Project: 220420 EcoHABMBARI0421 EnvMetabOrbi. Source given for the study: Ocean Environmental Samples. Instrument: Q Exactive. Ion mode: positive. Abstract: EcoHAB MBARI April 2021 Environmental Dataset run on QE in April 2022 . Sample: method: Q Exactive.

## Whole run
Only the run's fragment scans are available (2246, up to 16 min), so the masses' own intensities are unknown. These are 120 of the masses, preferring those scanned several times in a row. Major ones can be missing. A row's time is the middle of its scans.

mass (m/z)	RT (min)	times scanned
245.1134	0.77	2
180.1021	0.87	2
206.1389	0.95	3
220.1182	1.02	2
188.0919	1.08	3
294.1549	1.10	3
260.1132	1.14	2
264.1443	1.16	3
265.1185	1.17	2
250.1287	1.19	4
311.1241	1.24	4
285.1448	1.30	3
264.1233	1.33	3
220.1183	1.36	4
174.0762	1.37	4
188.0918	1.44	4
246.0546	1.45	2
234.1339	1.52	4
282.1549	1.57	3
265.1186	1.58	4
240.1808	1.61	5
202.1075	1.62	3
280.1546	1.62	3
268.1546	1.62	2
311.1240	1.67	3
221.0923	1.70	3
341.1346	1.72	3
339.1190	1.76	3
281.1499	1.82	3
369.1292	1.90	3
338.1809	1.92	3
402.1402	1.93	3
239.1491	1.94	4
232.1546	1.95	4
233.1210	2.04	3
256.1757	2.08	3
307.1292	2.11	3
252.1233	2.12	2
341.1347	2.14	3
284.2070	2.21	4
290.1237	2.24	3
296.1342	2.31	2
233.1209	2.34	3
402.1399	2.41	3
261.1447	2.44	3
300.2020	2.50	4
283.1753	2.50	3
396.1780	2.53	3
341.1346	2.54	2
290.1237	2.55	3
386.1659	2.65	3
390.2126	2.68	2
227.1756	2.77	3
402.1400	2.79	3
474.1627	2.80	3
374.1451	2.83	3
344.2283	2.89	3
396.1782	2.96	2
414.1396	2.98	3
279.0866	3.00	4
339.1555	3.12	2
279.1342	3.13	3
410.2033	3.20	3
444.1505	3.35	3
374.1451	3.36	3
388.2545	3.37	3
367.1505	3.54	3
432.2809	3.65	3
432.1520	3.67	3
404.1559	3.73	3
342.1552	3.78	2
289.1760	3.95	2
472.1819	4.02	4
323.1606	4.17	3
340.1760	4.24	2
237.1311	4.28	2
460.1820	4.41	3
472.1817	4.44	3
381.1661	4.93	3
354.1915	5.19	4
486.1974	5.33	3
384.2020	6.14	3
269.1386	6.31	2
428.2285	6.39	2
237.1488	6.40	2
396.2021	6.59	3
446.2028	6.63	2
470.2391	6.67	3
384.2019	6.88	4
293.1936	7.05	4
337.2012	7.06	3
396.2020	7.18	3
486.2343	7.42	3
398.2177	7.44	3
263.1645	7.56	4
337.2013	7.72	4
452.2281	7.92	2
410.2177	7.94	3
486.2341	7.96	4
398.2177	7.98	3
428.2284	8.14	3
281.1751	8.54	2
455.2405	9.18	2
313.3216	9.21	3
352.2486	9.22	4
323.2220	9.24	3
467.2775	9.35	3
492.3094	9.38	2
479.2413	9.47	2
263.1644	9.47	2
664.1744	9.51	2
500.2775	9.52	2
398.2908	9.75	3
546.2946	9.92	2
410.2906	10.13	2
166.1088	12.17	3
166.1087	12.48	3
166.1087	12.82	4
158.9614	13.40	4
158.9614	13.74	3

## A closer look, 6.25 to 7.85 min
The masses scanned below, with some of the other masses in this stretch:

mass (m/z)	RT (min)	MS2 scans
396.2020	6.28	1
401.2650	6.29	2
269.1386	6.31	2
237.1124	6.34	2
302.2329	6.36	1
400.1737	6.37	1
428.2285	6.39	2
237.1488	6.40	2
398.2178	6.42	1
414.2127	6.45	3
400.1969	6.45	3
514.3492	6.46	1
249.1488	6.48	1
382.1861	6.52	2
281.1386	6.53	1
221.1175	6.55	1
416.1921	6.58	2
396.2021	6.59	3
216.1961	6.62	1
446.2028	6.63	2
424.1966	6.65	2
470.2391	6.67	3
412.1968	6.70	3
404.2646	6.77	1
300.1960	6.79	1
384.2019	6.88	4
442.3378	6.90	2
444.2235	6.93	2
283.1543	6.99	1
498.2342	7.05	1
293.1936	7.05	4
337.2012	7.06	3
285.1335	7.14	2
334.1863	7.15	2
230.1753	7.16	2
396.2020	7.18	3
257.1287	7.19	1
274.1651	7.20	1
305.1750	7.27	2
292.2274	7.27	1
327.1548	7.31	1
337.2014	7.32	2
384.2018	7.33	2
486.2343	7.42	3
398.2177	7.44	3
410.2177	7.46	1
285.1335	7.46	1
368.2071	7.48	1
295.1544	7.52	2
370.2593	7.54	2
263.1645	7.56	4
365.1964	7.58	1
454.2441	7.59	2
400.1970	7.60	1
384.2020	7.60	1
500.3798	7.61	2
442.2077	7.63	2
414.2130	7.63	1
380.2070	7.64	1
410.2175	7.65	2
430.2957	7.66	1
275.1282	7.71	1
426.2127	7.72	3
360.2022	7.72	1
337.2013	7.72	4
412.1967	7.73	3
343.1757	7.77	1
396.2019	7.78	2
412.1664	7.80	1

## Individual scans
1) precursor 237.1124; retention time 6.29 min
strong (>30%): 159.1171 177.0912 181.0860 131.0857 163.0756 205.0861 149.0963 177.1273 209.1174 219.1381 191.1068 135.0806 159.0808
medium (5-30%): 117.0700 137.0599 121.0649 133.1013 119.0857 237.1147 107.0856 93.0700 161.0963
Ion formula C13H17O4+; adduct and structure open.
Peak assignments:
  237.1147 = precursor
  209.1174 = C12H17O3+ loss of CO
  205.0861 = C12H13O3+ loss of CH4O
  191.1068 = C12H15O2+ loss of CH2O2
  181.0860 = C10H13O3+ loss of C3H4O
  177.0912 = C11H13O2+ loss of C2H4O2
  163.0756 = C10H11O2+ loss of C3H6O2
  161.0963 = C11H13O+ loss of C2H4O3
  159.1171 = C12H15+ loss of CH2O4
  159.0808 = C11H11O+ loss of C2H6O3
  149.0963 = C10H13O+ loss of C3H4O3
  137.0599 = C8H9O2+
  135.0806 = C9H11O+
  133.1013 = C10H13+
  131.0857 = C10H11+
  121.0649 = C8H9O+
  119.0857 = C9H11+
  117.0700 = C9H9+
  107.0856 = C8H11+
  93.0700 = C7H9+

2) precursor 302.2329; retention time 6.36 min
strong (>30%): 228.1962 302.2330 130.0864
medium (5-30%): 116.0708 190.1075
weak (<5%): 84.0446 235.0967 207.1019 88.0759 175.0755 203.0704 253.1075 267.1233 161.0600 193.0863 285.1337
Ion formula C16H32NO4+; adduct and structure open.
Peak assignments:
  302.2330 = precursor
  228.1962 = C13H26NO2+ loss of C3H6O2
  190.1075 = C8H16NO4+
  130.0864 = C6H12NO2+
  116.0708 = C5H10NO2+
  84.0446 = C4H6NO+

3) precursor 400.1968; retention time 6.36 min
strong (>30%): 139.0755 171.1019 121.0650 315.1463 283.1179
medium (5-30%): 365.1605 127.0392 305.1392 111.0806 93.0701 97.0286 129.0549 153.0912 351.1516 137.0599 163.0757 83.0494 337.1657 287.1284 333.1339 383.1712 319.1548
Ion formula C19H30NO8+; adduct and structure open.
Peak assignments:
  383.1712 = C19H27O8+ loss of NH3
  365.1605 = C19H25O7+ loss of H2O + NH3
  337.1657 = C18H25O6+ loss of CH5NO2
  333.1339 = C18H21O6+
  319.1548 = C18H23O5+
  315.1463 = C18H21NO4+•
  305.1392 = C17H21O5+
  287.1284 = C17H19O4+
  283.1179 = C14H19O6+
  171.1019 = C9H15O3+
  163.0757 = C10H11O2+
  153.0912 = C9H13O2+
  139.0755 = C8H11O2+
  137.0599 = C8H9O2+
  129.0549 = C6H9O3+
  127.0392 = C6H7O3+
  121.0650 = C8H9O+
  111.0806 = C7H11O+
  97.0286 = C5H5O2+
  93.0701 = C7H9+
  83.0494 = C5H7O+

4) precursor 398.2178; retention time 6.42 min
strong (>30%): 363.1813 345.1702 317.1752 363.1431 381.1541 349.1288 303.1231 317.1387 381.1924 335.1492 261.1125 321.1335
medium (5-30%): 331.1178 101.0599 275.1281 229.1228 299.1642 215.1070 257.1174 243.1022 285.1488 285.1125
C20H32NO7+; most likely C20H28O7 as [M+NH4]+. No structure assigned.
Peak assignments:
  363.1813 = C20H27O6+ loss of H2O + NH3
  345.1702 = C20H25O5+ loss of 2 H2O + NH3
  335.1492 = C18H23O6+
  321.1335 = C17H21O6+
  317.1752 = C19H25O4+
  317.1387 = C18H21O5+
  303.1231 = C17H19O5+
  299.1642 = C19H23O3+
  285.1488 = C18H21O3+
  285.1125 = C17H17O4+
  215.1070 = C14H15O2+
  101.0599 = C5H9O2+

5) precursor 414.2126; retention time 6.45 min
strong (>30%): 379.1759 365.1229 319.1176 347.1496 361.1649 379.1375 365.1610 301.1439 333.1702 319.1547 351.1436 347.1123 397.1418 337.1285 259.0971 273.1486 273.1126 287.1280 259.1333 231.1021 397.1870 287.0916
C20H32NO8+; most likely C20H28O8 as [M+NH4]+. No structure assigned.
Peak assignments:
  397.1870 = C20H29O8+ loss of NH3
  379.1759 = C20H27O7+ loss of H2O + NH3
  365.1610 = C19H25O7+
  361.1649 = C20H25O6+ loss of 2 H2O + NH3
  351.1436 = C18H23O7+
  347.1496 = C19H23O6+
  337.1285 = C17H21O7+
  333.1702 = C19H25O5+
  319.1547 = C18H23O5+
  319.1176 = C17H19O6+
  301.1439 = C18H21O4+
  287.1280 = C17H19O4+
  273.1486 = C17H21O3+

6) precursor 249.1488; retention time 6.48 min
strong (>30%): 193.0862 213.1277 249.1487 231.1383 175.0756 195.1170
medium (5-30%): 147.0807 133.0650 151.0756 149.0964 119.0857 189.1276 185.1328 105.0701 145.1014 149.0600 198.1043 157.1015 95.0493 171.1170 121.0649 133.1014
Ion formula C15H21O3+; adduct and structure open.
Peak assignments:
  249.1487 = precursor
  231.1383 = C15H19O2+ loss of H2O
  213.1277 = C15H17O+ loss of 2 H2O
  198.1043 = C14H14O+•
  195.1170 = C15H15+ loss of 3 H2O
  193.0862 = C11H13O3+ loss of C4H8
  189.1276 = C13H17O+ loss of C2H4O2
  185.1328 = C14H17+ loss of CH2O2 + H2O
  175.0756 = C11H11O2+ loss of C4H10O
  171.1170 = C13H15+ loss of C2H6O3
  157.1015 = C12H13+ loss of C3H8O3
  151.0756 = C9H11O2+ loss of C6H10O
  149.0964 = C10H13O+
  149.0600 = C9H9O2+
  147.0807 = C10H11O+
  145.1014 = C11H13+
  133.1014 = C10H13+
  133.0650 = C9H9O+
  121.0649 = C8H9O+
  119.0857 = C9H11+
  105.0701 = C8H9+
  95.0493 = C6H7O+

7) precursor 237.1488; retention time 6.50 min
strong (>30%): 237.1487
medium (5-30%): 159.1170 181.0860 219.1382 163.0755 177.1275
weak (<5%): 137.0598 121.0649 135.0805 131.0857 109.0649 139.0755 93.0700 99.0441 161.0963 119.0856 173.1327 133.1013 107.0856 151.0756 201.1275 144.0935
C14H21O3+; most likely C14H20O3 as [M+H]+. No structure assigned.
Peak assignments:
  237.1487 = precursor
  219.1382 = C14H19O2+ loss of H2O
  201.1275 = C14H17O+ loss of 2 H2O
  181.0860 = C10H13O3+ loss of C4H8
  177.1275 = C12H17O+ loss of C2H4O2
  173.1327 = C13H17+ loss of CH2O2 + H2O
  163.0755 = C10H11O2+ loss of C4H10O
  161.0963 = C11H13O+ loss of C3H8O2
  159.1170 = C12H15+ loss of C2H6O3
  151.0756 = C9H11O2+ loss of C5H10O
  139.0755 = C8H11O2+ loss of C6H10O
  137.0598 = C8H9O2+
  135.0805 = C9H11O+
  133.1013 = C10H13+
  131.0857 = C10H11+
  121.0649 = C8H9O+
  119.0856 = C9H11+
  109.0649 = C7H9O+
  107.0856 = C8H11+
  99.0441 = C5H7O2+
  93.0700 = C7H9+

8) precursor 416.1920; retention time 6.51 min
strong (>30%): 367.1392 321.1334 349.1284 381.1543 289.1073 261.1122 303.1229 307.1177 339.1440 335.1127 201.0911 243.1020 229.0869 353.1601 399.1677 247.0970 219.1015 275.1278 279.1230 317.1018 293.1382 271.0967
C19H30NO9+; most likely C19H26O9 as [M+NH4]+. No structure assigned.
Peak assignments:
  381.1543 = C19H25O8+ loss of H2O + NH3
  367.1392 = C18H23O8+
  353.1601 = C18H25O7+ loss of CH5NO2
  349.1284 = C18H21O7+
  339.1440 = C17H23O7+ loss of C2H7NO2
  335.1127 = C17H19O7+
  321.1334 = C17H21O6+
  317.1018 = C17H17O6+
  307.1177 = C16H19O6+
  303.1229 = C17H19O5+
  293.1382 = C16H21O5+
  289.1073 = C16H17O5+
  279.1230 = C15H19O5+
  275.1278 = C16H19O4+
  271.0967 = C16H15O4+
  219.1015 = C13H15O3+
  201.0911 = C13H13O2+

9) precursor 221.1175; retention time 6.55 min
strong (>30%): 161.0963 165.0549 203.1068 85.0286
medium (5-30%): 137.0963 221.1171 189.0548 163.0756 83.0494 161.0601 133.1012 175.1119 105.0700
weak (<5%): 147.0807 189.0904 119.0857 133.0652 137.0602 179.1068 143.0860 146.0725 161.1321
Ion formula C13H17O3+; adduct and structure open.
Peak assignments:
  221.1171 = precursor
  203.1068 = C13H15O2+ loss of H2O
  189.0904 = C12H13O2+ loss of CH4O
  175.1119 = C12H15O+ loss of CH2O2
  165.0549 = C9H9O3+ loss of C4H8
  163.0756 = C10H11O2+ loss of C3H6O
  161.0963 = C11H13O+ loss of C2H4O2
  161.0601 = C10H9O2+ loss of C3H8O
  147.0807 = C10H11O+ loss of C3H6O2
  137.0963 = C9H13O+ loss of C4H4O2
  133.1012 = C10H13+ loss of C3H4O3
  119.0857 = C9H11+
  105.0700 = C8H9+
  85.0286 = C4H5O2+
  83.0494 = C5H7O+

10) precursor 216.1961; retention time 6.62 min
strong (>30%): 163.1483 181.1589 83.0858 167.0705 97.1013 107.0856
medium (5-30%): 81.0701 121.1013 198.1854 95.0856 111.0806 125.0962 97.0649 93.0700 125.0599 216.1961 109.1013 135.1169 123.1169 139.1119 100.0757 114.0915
Ion formula C12H26NO2+; adduct and structure open.
Peak assignments:
  216.1961 = precursor
  198.1854 = C12H24NO+ loss of H2O
  181.1589 = C12H21O+ loss of H2O + NH3
  163.1483 = C12H19+ loss of 2 H2O + NH3
  139.1119 = C9H15O+
  135.1169 = C10H15+
  123.1169 = C9H15+
  121.1013 = C9H13+
  114.0915 = C6H12NO+
  111.0806 = C7H11O+
  109.1013 = C8H13+
  107.0856 = C8H11+
  100.0757 = C5H10NO+
  97.1013 = C7H13+
  97.0649 = C6H9O+
  95.0856 = C7H11+
  93.0700 = C7H9+
  83.0858 = C6H11+
  81.0701 = C6H9+

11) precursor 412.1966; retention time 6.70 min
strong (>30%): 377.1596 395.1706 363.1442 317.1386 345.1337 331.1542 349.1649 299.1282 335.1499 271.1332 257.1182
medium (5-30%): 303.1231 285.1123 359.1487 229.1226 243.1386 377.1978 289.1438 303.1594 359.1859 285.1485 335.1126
C20H30NO8+; most likely C20H26O8 as [M+NH4]+. No structure assigned.
Peak assignments:
  395.1706 = C20H27O8+ loss of NH3
  377.1596 = C20H25O7+ loss of H2O + NH3
  363.1442 = C19H23O7+
  359.1487 = C20H23O6+ loss of 2 H2O + NH3
  349.1649 = C19H25O6+ loss of CH5NO2
  345.1337 = C19H21O6+
  335.1499 = C18H23O6+ loss of C2H7NO2
  335.1126 = C17H19O7+
  331.1542 = C19H23O5+
  317.1386 = C18H21O5+
  303.1594 = C18H23O4+
  303.1231 = C17H19O5+
  299.1282 = C18H19O4+
  289.1438 = C17H21O4+
  285.1485 = C18H21O3+
  285.1123 = C17H17O4+
  271.1332 = C17H19O3+
  243.1386 = C16H19O2+
  229.1226 = C15H17O2+

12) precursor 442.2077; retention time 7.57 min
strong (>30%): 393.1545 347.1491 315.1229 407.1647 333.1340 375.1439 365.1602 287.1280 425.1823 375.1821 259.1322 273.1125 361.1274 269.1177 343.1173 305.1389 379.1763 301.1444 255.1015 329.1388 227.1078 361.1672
Ion formula C21H32NO9+; adduct and structure open.
Peak assignments:
  425.1823 = C21H29O9+ loss of NH3
  393.1545 = C20H25O8+
  379.1763 = C20H27O7+ loss of CH5NO2
  375.1439 = C20H23O7+
  365.1602 = C19H25O7+ loss of C2H7NO2
  347.1491 = C19H23O6+
  343.1173 = C19H19O6+
  333.1340 = C18H21O6+
  329.1388 = C19H21O5+
  315.1229 = C18H19O5+
  305.1389 = C17H21O5+
  301.1444 = C18H21O4+
  259.1322 = C16H19O3+
  227.1078 = C15H15O2+

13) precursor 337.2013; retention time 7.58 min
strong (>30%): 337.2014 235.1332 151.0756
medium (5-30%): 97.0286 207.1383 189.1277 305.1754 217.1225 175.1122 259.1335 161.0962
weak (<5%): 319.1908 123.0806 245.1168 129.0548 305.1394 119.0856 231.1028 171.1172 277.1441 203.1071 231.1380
Ion formula C19H29O5+; adduct and structure open.
Peak assignments:
  337.2014 = precursor
  319.1908 = C19H27O4+ loss of H2O
  305.1754 = C18H25O4+ loss of CH4O
  277.1441 = C16H21O4+ loss of C3H8O
  259.1335 = C16H19O3+
  235.1332 = C14H19O3+
  231.1380 = C15H19O2+
  217.1225 = C14H17O2+
  207.1383 = C13H19O2+
  203.1071 = C13H15O2+
  189.1277 = C13H17O+
  175.1122 = C12H15O+
  171.1172 = C13H15+
  161.0962 = C11H13O+
  151.0756 = C9H11O2+
  129.0548 = C6H9O3+
  123.0806 = C8H11O+
  119.0856 = C9H11+
  97.0286 = C5H5O2+

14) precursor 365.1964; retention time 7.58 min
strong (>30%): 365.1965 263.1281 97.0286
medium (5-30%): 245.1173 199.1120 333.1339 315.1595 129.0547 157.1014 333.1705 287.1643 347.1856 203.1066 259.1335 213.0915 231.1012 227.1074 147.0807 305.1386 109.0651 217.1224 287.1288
Ion formula C20H29O6+; adduct and structure open.
Peak assignments:
  365.1965 = precursor
  347.1856 = C20H27O5+ loss of H2O
  333.1705 = C19H25O5+ loss of CH4O
  315.1595 = C19H23O4+
  305.1386 = C17H21O5+ loss of C3H8O
  287.1643 = C18H23O3+ loss of C2H6O3
  287.1288 = C17H19O4+
  263.1281 = C15H19O4+
  259.1335 = C16H19O3+
  245.1173 = C15H17O3+
  231.1012 = C14H15O3+
  217.1224 = C14H17O2+
  203.1066 = C13H15O2+
  199.1120 = C14H15O+
  157.1014 = C12H13+
  147.0807 = C10H11O+
  129.0547 = C6H9O3+
  109.0651 = C7H9O+
  97.0286 = C5H5O2+

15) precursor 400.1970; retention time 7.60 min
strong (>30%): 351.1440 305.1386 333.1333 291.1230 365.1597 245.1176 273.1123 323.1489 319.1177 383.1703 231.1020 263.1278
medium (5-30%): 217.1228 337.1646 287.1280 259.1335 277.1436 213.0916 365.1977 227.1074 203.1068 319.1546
C19H30NO8+; most likely C19H26O8 as [M+NH4]+. No structure assigned.
Peak assignments:
  383.1703 = C19H27O8+ loss of NH3
  365.1597 = C19H25O7+ loss of H2O + NH3
  351.1440 = C18H23O7+
  337.1646 = C18H25O6+ loss of CH5NO2
  333.1333 = C18H21O6+
  323.1489 = C17H23O6+ loss of C2H7NO2
  319.1546 = C18H23O5+
  319.1177 = C17H19O6+
  305.1386 = C17H21O5+
  291.1230 = C16H19O5+
  287.1280 = C17H19O4+
  277.1436 = C16H21O4+
  273.1123 = C16H17O4+
  263.1278 = C15H19O4+
  259.1335 = C16H19O3+
  217.1228 = C14H17O2+
  213.0916 = C14H13O2+
  203.1068 = C13H15O2+

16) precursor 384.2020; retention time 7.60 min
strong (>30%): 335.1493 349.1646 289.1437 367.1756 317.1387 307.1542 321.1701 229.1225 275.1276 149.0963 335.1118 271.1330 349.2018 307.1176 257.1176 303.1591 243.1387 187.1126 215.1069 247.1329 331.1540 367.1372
C19H30NO7+; most likely C19H26O7 as [M+NH4]+. No structure assigned.
Peak assignments:
  367.1756 = C19H27O7+ loss of NH3
  349.1646 = C19H25O6+ loss of H2O + NH3
  335.1493 = C18H23O6+
  331.1540 = C19H23O5+ loss of 2 H2O + NH3
  321.1701 = C18H25O5+ loss of CH5NO2
  317.1387 = C18H21O5+
  307.1542 = C17H23O5+ loss of C2H7NO2
  307.1176 = C16H19O6+
  303.1591 = C18H23O4+
  289.1437 = C17H21O4+
  275.1276 = C16H19O4+
  271.1330 = C17H19O3+
  257.1176 = C16H17O3+
  247.1329 = C15H19O3+
  243.1387 = C16H19O2+
  187.1126 = C13H15O+
  149.0963 = C10H13O+

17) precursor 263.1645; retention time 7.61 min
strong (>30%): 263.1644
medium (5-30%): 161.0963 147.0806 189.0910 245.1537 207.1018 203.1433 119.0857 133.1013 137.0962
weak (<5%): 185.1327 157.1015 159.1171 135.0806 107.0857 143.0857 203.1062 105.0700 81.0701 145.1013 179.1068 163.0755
Ion formula C16H23O3+; adduct and structure open.
Peak assignments:
  263.1644 = precursor
  245.1537 = C16H21O2+ loss of H2O
  207.1018 = C12H15O3+ loss of C4H8
  203.1433 = C14H19O+ loss of C2H4O2
  203.1062 = C13H15O2+ loss of C3H8O
  189.0910 = C12H13O2+ loss of C4H10O
  185.1327 = C14H17+ loss of C2H6O3
  179.1068 = C11H15O2+ loss of C5H8O
  163.0755 = C10H11O2+
  161.0963 = C11H13O+
  159.1171 = C12H15+
  157.1015 = C12H13+
  147.0806 = C10H11O+
  145.1013 = C11H13+
  143.0857 = C11H11+
  137.0962 = C9H13O+
  135.0806 = C9H11O+
  133.1013 = C10H13+
  119.0857 = C9H11+
  107.0857 = C8H11+
  105.0700 = C8H9+
  81.0701 = C6H9+

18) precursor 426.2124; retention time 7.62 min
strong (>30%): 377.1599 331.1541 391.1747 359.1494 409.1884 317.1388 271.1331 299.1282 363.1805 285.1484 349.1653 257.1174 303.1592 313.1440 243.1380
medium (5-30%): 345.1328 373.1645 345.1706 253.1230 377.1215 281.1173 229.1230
C21H32NO8+; most likely C21H28O8 as [M+NH4]+. No structure assigned.
Peak assignments:
  391.1747 = C21H27O7+ loss of H2O + NH3
  377.1599 = C20H25O7+
  373.1645 = C21H25O6+ loss of 2 H2O + NH3
  363.1805 = C20H27O6+ loss of CH5NO2
  359.1494 = C20H23O6+
  349.1653 = C19H25O6+ loss of C2H7NO2
  345.1706 = C20H25O5+
  345.1328 = C19H21O6+
  331.1541 = C19H23O5+
  317.1388 = C18H21O5+
  313.1440 = C19H21O4+
  303.1592 = C18H23O4+
  299.1282 = C18H19O4+
  285.1484 = C18H21O3+
  281.1173 = C18H17O3+
  243.1380 = C16H19O2+
  229.1230 = C15H17O2+

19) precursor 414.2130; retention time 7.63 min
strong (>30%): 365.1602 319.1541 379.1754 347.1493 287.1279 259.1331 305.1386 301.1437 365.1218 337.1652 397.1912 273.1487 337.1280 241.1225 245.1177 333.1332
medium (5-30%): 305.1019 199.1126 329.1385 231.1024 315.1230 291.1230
C20H32NO8+; most likely C20H28O8 as [M+NH4]+. No structure assigned.
Peak assignments:
  379.1754 = C20H27O7+ loss of H2O + NH3
  365.1602 = C19H25O7+
  347.1493 = C19H23O6+
  337.1652 = C18H25O6+ loss of C2H7NO2
  337.1280 = C17H21O7+
  333.1332 = C18H21O6+
  329.1385 = C19H21O5+
  319.1541 = C18H23O5+
  315.1230 = C18H19O5+
  305.1386 = C17H21O5+
  301.1437 = C18H21O4+
  287.1279 = C17H19O4+
  273.1487 = C17H21O3+
  199.1126 = C14H15O+

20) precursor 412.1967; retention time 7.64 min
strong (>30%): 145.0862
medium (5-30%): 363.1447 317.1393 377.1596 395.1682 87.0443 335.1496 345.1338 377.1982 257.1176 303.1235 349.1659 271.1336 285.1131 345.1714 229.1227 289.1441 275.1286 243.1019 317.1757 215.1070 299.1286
C20H30NO8+; most likely C20H26O8 as [M+NH4]+. No structure assigned.
Peak assignments:
  377.1596 = C20H25O7+ loss of H2O + NH3
  363.1447 = C19H23O7+
  349.1659 = C19H25O6+ loss of CH5NO2
  345.1338 = C19H21O6+
  335.1496 = C18H23O6+ loss of C2H7NO2
  317.1757 = C19H25O4+ loss of CH5NO4
  317.1393 = C18H21O5+
  303.1235 = C17H19O5+
  299.1286 = C18H19O4+
  289.1441 = C17H21O4+
  285.1131 = C17H17O4+
  275.1286 = C16H19O4+
  271.1336 = C17H19O3+
  229.1227 = C15H17O2+
  215.1070 = C14H15O2+
  145.0862 = C7H13O3+
  87.0443 = C4H7O2+

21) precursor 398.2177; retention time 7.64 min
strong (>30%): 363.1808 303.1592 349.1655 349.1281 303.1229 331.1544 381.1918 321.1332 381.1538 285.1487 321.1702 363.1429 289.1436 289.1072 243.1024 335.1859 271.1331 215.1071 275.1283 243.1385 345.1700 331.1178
C20H32NO7+; most likely C20H28O7 as [M+NH4]+. No structure assigned.
Peak assignments:
  381.1918 = C20H29O7+ loss of NH3
  363.1808 = C20H27O6+ loss of H2O + NH3
  349.1655 = C19H25O6+
  345.1700 = C20H25O5+ loss of 2 H2O + NH3
  335.1859 = C19H27O5+ loss of CH5NO2
  331.1544 = C19H23O5+
  321.1702 = C18H25O5+ loss of C2H7NO2
  321.1332 = C17H21O6+
  303.1592 = C18H23O4+
  303.1229 = C17H19O5+
  289.1436 = C17H21O4+
  285.1487 = C18H21O3+
  271.1331 = C17H19O3+
  215.1071 = C14H15O2+

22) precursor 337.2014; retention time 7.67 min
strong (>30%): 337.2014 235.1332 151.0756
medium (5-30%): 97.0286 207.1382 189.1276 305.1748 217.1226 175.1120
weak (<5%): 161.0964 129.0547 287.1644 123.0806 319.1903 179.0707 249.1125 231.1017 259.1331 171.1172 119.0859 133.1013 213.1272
Ion formula C19H29O5+; adduct and structure open.
Peak assignments:
  337.2014 = precursor
  305.1748 = C18H25O4+ loss of CH4O
  235.1332 = C14H19O3+
  217.1226 = C14H17O2+
  207.1382 = C13H19O2+
  189.1276 = C13H17O+
  175.1120 = C12H15O+
  161.0964 = C11H13O+
  151.0756 = C9H11O2+
  129.0547 = C6H9O3+
  97.0286 = C5H5O2+

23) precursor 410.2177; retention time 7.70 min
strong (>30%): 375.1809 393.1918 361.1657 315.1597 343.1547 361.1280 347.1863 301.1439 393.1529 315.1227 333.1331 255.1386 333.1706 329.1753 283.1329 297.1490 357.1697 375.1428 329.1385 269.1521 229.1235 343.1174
C21H32NO7+; most likely C21H28O7 as [M+NH4]+. No structure assigned.
Peak assignments:
  393.1918 = C21H29O7+ loss of NH3
  375.1809 = C21H27O6+ loss of H2O + NH3
  361.1657 = C20H25O6+
  357.1697 = C21H25O5+ loss of 2 H2O + NH3
  347.1863 = C20H27O5+ loss of CH5NO2
  343.1547 = C20H23O5+
  333.1706 = C19H25O5+ loss of C2H7NO2
  333.1331 = C18H21O6+
  329.1753 = C20H25O4+
  329.1385 = C19H21O5+
  315.1597 = C19H23O4+
  315.1227 = C18H19O5+
  301.1439 = C18H21O4+
  297.1490 = C19H21O3+
  283.1329 = C18H19O3+
  229.1235 = C15H17O2+

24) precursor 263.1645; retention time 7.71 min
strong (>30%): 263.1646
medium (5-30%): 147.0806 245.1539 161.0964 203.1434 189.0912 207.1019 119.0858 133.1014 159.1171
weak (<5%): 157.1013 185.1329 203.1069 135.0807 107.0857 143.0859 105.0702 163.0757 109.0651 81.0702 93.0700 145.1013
Ion formula C16H23O3+; adduct and structure open.
Peak assignments:
  263.1646 = precursor
  245.1539 = C16H21O2+ loss of H2O
  207.1019 = C12H15O3+ loss of C4H8
  203.1434 = C14H19O+ loss of C2H4O2
  203.1069 = C13H15O2+ loss of C3H8O
  189.0912 = C12H13O2+ loss of C4H10O
  185.1329 = C14H17+ loss of C2H6O3
  163.0757 = C10H11O2+
  161.0964 = C11H13O+
  159.1171 = C12H15+
  157.1013 = C12H13+
  147.0806 = C10H11O+
  145.1013 = C11H13+
  143.0859 = C11H11+
  135.0807 = C9H11O+
  133.1014 = C10H13+
  119.0858 = C9H11+
  109.0651 = C7H9O+
  107.0857 = C8H11+
  105.0702 = C8H9+
  93.0700 = C7H9+
  81.0702 = C6H9+

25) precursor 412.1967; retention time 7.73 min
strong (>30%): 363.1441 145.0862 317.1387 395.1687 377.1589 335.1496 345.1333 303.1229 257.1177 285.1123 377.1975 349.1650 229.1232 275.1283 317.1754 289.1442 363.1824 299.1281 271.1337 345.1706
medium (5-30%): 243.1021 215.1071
C20H30NO8+; most likely C20H26O8 as [M+NH4]+. No structure assigned.
Peak assignments:
  377.1589 = C20H25O7+ loss of H2O + NH3
  363.1441 = C19H23O7+
  349.1650 = C19H25O6+ loss of CH5NO2
  345.1333 = C19H21O6+
  335.1496 = C18H23O6+ loss of C2H7NO2
  317.1754 = C19H25O4+ loss of CH5NO4
  317.1387 = C18H21O5+
  303.1229 = C17H19O5+
  299.1281 = C18H19O4+
  289.1442 = C17H21O4+
  285.1123 = C17H17O4+
  275.1283 = C16H19O4+
  271.1337 = C17H19O3+
  229.1232 = C15H17O2+
  215.1071 = C14H15O2+
  145.0862 = C7H13O3+

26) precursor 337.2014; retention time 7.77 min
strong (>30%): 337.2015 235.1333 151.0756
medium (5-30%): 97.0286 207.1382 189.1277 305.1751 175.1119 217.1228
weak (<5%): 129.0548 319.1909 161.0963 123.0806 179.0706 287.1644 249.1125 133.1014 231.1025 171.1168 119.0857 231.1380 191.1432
C19H29O5+; most likely C19H28O5 as [M+H]+. No structure assigned.
Peak assignments:
  337.2015 = precursor
  319.1909 = C19H27O4+ loss of H2O
  305.1751 = C18H25O4+ loss of CH4O
  235.1333 = C14H19O3+
  217.1228 = C14H17O2+
  207.1382 = C13H19O2+
  189.1277 = C13H17O+
  175.1119 = C12H15O+
  151.0756 = C9H11O2+
  129.0548 = C6H9O3+
  97.0286 = C5H5O2+

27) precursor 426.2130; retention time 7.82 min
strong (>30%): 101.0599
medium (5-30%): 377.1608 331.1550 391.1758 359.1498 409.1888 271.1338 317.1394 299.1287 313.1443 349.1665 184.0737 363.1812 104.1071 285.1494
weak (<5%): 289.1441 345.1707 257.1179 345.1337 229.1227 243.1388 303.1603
C21H32NO8+; most likely C21H28O8 as [M+NH4]+. No structure assigned.
Peak assignments:
  391.1758 = C21H27O7+ loss of H2O + NH3
  377.1608 = C20H25O7+
  363.1812 = C20H27O6+ loss of CH5NO2
  359.1498 = C20H23O6+
  345.1707 = C20H25O5+
  345.1337 = C19H21O6+
  331.1550 = C19H23O5+
  317.1394 = C18H21O5+
  313.1443 = C19H21O4+
  303.1603 = C18H23O4+
  299.1287 = C18H19O4+
  289.1441 = C17H21O4+
  285.1494 = C18H21O3+
  243.1388 = C16H19O2+
  229.1227 = C15H17O2+
  101.0599 = C5H9O2+

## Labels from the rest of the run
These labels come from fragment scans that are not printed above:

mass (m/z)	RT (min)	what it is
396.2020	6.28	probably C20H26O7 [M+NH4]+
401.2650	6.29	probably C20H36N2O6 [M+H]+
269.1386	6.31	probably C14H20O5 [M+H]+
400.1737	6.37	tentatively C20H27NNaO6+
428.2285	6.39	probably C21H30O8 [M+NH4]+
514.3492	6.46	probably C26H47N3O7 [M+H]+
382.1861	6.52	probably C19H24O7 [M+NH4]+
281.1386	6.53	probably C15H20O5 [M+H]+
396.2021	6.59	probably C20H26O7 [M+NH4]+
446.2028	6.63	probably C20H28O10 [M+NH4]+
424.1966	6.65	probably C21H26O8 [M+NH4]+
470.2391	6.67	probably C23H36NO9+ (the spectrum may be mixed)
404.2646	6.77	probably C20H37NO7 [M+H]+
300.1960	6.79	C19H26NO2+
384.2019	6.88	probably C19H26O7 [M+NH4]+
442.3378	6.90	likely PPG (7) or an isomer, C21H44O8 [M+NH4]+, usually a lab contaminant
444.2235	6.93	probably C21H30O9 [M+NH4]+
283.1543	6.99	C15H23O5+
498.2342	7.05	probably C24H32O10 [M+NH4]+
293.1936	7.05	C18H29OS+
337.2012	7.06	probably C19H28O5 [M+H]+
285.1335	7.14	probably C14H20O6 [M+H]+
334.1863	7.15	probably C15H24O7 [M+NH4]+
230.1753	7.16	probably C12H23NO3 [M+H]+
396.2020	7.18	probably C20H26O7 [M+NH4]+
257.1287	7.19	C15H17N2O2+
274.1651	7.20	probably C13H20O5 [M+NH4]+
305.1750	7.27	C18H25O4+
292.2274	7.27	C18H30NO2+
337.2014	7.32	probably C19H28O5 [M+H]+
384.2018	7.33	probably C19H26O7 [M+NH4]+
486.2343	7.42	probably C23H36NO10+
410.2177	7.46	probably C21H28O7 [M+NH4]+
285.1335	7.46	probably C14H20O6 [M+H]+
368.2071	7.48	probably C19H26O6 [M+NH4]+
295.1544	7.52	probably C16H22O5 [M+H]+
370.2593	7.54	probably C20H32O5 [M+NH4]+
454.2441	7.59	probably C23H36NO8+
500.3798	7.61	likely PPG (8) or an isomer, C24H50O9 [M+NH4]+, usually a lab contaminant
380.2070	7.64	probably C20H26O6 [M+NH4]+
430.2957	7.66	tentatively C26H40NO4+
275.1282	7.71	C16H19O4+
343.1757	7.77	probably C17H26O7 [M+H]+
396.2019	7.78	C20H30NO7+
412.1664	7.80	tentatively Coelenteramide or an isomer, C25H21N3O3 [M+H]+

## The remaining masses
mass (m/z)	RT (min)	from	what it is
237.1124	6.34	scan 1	C13H17O4+
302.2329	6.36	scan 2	C16H32NO4+
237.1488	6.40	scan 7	probably C14H20O3 [M+H]+
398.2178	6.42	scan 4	probably C20H28O7 [M+NH4]+
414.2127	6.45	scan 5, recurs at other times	probably C20H28O8 [M+NH4]+ (perhaps background, or a peak's tail)
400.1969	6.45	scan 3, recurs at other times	C19H30NO8+ (perhaps background, or a peak's tail)
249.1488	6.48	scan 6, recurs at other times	C15H21O3+ (perhaps background, or a peak's tail)
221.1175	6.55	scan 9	C13H17O3+
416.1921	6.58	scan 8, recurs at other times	probably C19H26O9 [M+NH4]+ (perhaps background, or a peak's tail)
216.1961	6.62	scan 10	C12H26NO2+
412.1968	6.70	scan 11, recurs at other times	probably C20H26O8 [M+NH4]+ (perhaps background, or a peak's tail)
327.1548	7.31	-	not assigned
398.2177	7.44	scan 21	probably C20H28O7 [M+NH4]+
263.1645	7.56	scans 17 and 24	C16H23O3+
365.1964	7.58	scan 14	C20H29O6+
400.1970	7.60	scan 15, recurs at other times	probably C19H26O8 [M+NH4]+ (perhaps background, or a peak's tail)
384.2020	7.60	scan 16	probably C19H26O7 [M+NH4]+
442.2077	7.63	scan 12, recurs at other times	C21H32NO9+ (perhaps background, or a peak's tail)
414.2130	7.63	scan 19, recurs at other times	probably C20H28O8 [M+NH4]+ (perhaps background, or a peak's tail)
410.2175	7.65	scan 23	probably C21H28O7 [M+NH4]+
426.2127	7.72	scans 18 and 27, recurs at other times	probably C21H28O8 [M+NH4]+ (perhaps background, or a peak's tail)
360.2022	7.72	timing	probably [M+NH4]+ of the molecule that gives 343.1757 (C17H26O7)
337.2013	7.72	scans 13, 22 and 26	probably C19H28O5 [M+H]+
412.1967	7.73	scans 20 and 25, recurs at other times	probably C20H26O8 [M+NH4]+ (perhaps background, or a peak's tail)

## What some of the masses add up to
- At 7.77 min, 2 masses probably come from one molecule, C17H26O7: 343.1757 [M+H]+ and 360.2022 [M+NH4]+.